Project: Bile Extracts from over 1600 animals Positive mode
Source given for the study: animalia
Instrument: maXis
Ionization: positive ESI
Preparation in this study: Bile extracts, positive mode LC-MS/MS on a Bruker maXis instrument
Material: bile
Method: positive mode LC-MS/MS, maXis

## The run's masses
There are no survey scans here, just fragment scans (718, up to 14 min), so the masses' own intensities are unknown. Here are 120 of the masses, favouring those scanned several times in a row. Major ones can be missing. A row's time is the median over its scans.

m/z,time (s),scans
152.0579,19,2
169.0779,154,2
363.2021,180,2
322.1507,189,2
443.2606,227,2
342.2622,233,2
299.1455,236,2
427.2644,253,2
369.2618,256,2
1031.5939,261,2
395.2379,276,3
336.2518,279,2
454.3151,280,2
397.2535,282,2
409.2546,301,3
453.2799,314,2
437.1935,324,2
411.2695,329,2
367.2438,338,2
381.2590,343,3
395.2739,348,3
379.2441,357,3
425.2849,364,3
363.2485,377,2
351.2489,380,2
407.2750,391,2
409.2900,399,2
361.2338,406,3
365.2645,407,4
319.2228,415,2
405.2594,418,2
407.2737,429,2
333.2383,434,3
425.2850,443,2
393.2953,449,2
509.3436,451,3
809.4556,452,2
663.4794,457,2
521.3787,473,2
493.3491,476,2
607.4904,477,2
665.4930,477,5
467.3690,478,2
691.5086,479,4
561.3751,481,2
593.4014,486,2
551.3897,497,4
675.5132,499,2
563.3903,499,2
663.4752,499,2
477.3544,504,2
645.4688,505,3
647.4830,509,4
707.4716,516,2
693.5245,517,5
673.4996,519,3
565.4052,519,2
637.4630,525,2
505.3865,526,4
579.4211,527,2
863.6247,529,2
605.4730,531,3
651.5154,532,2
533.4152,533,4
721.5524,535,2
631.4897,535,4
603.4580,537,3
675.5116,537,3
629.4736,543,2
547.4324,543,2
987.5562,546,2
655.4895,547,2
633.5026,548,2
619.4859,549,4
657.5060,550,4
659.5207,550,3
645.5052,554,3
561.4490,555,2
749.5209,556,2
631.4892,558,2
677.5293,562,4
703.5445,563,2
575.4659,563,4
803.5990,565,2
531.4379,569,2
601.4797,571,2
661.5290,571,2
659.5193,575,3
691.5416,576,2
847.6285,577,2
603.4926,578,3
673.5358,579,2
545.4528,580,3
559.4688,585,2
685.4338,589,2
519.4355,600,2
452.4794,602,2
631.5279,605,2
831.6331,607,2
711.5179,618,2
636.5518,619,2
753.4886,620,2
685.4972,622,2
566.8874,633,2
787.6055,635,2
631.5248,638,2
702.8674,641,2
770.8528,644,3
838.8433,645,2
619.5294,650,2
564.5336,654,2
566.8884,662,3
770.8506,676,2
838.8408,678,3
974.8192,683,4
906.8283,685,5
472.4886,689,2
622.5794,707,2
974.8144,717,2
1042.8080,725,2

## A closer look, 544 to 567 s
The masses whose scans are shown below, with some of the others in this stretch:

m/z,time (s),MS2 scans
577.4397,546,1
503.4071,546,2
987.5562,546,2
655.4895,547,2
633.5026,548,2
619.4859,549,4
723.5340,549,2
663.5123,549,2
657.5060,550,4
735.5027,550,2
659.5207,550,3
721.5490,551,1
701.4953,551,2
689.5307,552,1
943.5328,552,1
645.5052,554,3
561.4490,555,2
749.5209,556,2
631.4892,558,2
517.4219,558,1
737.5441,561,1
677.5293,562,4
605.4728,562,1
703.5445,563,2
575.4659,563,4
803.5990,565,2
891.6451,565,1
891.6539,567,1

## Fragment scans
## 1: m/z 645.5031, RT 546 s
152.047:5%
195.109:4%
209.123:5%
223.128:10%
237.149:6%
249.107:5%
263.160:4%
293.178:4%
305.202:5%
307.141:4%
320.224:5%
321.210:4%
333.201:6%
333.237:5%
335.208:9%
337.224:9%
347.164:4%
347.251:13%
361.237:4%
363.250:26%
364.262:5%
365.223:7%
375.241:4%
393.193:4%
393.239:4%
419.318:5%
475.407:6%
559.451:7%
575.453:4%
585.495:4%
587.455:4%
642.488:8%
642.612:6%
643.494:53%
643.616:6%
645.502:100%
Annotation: Ion formula probably C38H70NaO6+. This scan alone may not settle the call.

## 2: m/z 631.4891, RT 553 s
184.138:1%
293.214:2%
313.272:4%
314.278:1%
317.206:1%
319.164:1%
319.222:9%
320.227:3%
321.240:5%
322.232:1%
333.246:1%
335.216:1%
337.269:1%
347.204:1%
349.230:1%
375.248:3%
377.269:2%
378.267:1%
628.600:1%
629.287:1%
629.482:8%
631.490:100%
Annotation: Likely formula C37H68O6 ([M+Na]+, ion C37H68NaO6+). Confidence 0.90.
Assigned peaks: 631.490: C37H68NaO6+ precursor; 375.248: C21H36NaO4+; 337.269: C19H38NaO3+; 335.216: C18H32NaO4+; 319.222: C18H32NaO3+; 317.206: C18H30NaO3+; 313.272: C19H37O3+

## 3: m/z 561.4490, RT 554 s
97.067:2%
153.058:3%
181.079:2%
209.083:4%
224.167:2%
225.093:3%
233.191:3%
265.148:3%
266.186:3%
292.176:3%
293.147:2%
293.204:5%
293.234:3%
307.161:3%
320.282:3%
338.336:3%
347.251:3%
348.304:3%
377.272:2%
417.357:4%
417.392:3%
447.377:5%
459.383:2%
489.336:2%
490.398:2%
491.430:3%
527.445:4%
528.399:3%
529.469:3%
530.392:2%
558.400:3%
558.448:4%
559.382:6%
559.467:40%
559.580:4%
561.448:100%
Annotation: Ion formula probably C33H62NaO5+. This scan alone may not settle the call.

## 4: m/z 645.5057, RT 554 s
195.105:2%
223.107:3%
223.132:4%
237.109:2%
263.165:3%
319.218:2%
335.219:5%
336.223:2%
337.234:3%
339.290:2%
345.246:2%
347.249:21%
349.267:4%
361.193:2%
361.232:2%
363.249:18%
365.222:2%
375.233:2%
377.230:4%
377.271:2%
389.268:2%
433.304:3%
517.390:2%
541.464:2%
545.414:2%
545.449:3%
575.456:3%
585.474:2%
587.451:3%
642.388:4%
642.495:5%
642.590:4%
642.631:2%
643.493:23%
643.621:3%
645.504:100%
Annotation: Ion formula probably C38H70NaO6+. This scan alone may not settle the call.

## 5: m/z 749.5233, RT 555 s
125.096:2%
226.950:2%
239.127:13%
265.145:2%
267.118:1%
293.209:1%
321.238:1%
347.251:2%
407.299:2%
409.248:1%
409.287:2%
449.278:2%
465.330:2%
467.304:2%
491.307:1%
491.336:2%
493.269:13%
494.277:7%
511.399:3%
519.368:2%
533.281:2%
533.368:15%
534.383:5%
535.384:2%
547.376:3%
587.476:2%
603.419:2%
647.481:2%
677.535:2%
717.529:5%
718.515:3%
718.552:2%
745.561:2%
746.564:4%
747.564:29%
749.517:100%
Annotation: Ion formula probably C43H75NO7P+. What was isolated is the M+1 isotope of that ion.

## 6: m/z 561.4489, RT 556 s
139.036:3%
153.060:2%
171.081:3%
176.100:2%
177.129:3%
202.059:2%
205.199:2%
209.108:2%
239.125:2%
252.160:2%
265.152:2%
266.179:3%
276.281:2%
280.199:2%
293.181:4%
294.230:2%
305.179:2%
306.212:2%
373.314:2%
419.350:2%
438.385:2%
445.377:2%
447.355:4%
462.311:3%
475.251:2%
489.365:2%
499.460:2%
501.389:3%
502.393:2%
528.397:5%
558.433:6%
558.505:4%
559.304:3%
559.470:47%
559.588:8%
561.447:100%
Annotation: Ion formula probably C33H62NaO5+. This scan alone may not settle the call.

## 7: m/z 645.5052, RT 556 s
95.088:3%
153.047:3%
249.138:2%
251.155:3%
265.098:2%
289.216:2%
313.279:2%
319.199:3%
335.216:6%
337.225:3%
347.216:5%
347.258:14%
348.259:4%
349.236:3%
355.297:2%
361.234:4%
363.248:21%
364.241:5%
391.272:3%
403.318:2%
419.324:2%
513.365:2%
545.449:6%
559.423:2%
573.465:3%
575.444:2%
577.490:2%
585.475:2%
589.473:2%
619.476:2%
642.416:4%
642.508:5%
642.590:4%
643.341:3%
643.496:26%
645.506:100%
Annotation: Ion formula probably C38H70NaO6+. This scan alone may not settle the call.

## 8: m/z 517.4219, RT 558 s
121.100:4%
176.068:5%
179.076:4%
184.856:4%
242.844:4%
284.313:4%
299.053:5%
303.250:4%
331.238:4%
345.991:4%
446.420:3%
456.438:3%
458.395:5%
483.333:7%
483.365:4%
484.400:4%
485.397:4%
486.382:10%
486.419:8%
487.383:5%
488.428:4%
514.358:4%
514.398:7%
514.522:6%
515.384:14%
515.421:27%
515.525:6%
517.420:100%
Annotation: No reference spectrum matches. No confident formula. Mass differences fit CH5N to 486.382, CH4O to 485.397.

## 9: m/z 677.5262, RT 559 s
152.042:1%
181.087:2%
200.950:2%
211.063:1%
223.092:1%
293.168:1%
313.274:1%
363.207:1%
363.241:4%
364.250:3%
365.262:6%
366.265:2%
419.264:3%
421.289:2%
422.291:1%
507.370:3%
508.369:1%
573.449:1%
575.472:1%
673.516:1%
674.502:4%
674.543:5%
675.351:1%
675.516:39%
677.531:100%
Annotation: Ion formula probably C39H74NaO7+. This ion alone may not settle the call.

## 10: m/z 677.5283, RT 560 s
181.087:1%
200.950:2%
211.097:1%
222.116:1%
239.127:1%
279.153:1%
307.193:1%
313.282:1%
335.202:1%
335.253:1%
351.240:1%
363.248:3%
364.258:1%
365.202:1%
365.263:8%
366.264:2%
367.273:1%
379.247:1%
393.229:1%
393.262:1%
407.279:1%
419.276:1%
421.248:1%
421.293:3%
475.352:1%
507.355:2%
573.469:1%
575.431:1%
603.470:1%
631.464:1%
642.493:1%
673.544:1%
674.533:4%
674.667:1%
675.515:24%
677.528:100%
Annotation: Ion formula probably C39H74NaO7+. This ion alone may not settle the call.

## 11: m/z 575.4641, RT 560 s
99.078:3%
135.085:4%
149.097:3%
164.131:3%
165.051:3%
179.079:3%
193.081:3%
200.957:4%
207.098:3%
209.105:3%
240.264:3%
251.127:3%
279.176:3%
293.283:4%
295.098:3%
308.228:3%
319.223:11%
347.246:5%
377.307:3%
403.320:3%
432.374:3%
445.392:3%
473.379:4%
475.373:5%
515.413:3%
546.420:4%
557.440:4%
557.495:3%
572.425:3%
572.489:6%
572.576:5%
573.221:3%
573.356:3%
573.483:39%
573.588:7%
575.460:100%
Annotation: Ion formula probably C36H63O5+. This scan alone may not settle the call.

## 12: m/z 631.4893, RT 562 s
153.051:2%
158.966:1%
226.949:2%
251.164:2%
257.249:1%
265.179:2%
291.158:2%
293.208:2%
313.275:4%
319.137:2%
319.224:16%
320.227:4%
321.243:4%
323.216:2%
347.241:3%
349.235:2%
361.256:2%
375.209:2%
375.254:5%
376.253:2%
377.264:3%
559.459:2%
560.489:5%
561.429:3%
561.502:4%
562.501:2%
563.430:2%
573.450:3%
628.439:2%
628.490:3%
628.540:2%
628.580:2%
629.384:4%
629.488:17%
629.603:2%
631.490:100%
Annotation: Ion formula probably C37H68NaO6+. This scan alone may not settle the call.

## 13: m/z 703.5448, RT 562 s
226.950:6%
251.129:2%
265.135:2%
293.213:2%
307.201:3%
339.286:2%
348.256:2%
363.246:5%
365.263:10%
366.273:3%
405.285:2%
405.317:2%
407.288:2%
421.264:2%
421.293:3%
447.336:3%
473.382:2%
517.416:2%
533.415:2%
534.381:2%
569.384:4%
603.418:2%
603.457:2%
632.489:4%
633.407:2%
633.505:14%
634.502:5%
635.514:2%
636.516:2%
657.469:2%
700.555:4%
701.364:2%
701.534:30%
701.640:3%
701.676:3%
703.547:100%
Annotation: Ion formula probably C45H74NaO4+. What was isolated is the M+2 isotope of that ion.

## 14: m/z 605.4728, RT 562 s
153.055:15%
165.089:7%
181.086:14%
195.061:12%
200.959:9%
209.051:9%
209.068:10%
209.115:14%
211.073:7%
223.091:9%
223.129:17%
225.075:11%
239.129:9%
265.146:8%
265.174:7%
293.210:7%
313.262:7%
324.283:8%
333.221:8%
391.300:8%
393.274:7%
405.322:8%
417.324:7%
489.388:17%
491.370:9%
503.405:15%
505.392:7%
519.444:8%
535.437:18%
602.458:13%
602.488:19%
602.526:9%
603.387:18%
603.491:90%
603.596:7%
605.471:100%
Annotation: Ion formula probably C35H66NaO6+. This ion alone may not settle the call.

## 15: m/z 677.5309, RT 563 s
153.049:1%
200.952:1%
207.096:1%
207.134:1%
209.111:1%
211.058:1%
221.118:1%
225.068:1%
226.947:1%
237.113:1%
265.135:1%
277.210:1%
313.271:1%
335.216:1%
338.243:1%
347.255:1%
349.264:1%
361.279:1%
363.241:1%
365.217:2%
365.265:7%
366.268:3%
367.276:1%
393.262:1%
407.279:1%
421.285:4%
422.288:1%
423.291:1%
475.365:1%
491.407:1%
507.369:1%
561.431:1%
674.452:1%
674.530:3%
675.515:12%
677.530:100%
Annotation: Ion formula probably C39H74NaO7+. This ion alone may not settle the call.

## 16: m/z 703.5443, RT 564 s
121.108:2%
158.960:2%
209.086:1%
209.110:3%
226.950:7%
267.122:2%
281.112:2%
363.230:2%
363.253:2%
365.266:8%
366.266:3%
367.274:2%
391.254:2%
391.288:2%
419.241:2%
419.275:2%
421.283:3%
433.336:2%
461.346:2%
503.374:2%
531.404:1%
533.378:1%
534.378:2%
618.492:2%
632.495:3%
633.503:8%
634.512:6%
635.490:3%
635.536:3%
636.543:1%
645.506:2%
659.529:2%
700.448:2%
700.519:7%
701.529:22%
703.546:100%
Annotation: Ion formula probably C45H74NaO4+. What was isolated is the M+2 isotope of that ion.

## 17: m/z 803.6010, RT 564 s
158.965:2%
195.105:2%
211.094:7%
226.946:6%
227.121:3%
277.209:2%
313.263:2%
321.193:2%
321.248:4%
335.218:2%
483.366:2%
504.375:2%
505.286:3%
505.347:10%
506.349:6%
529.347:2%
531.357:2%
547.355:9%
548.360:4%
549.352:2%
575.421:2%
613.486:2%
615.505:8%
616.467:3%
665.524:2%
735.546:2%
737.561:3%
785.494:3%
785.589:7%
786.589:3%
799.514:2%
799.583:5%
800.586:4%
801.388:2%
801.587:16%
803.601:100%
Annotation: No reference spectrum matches. No confident formula. Mass differences fit H2O to 785.589.

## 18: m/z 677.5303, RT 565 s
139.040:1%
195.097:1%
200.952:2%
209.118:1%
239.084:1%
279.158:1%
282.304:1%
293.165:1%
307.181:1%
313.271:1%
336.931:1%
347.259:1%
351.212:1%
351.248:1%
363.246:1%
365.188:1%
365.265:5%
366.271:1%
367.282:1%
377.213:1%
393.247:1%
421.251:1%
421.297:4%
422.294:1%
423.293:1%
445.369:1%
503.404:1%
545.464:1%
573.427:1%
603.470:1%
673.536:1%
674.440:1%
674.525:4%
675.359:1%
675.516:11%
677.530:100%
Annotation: Ion formula probably C39H74NaO7+. This ion alone may not settle the call.

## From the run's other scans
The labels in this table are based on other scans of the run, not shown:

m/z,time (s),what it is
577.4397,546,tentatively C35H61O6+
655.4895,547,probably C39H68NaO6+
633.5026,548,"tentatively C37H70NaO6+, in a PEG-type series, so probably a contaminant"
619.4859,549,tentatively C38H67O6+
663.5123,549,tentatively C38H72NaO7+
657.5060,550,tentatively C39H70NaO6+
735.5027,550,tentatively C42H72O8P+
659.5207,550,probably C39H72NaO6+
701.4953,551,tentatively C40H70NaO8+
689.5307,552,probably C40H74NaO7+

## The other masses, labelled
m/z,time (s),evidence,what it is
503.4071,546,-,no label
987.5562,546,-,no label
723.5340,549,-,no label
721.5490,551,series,"probably an ethoxylated polymer, one of a series with steps of C2H4O"
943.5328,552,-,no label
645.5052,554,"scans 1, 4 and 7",tentatively C38H70NaO6+
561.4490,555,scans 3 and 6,"tentatively C33H62NaO5+, in a PEG-type series, so probably a contaminant"
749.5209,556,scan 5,perhaps an isotope peak of C43H75NO7P+
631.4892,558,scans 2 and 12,probably C37H68O6 [M+Na]+
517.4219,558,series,"probably an ethoxylated polymer, one of a series with steps of C2H4O"
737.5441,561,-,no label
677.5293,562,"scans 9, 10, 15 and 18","tentatively C39H74NaO7+, in a PEG-type series, so probably a contaminant"
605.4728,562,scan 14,"tentatively C35H66NaO6+, in a PEG-type series, so probably a contaminant"
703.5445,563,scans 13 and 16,perhaps an isotope peak of C45H74NaO4+
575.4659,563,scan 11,tentatively C36H63O5+
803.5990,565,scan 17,no label
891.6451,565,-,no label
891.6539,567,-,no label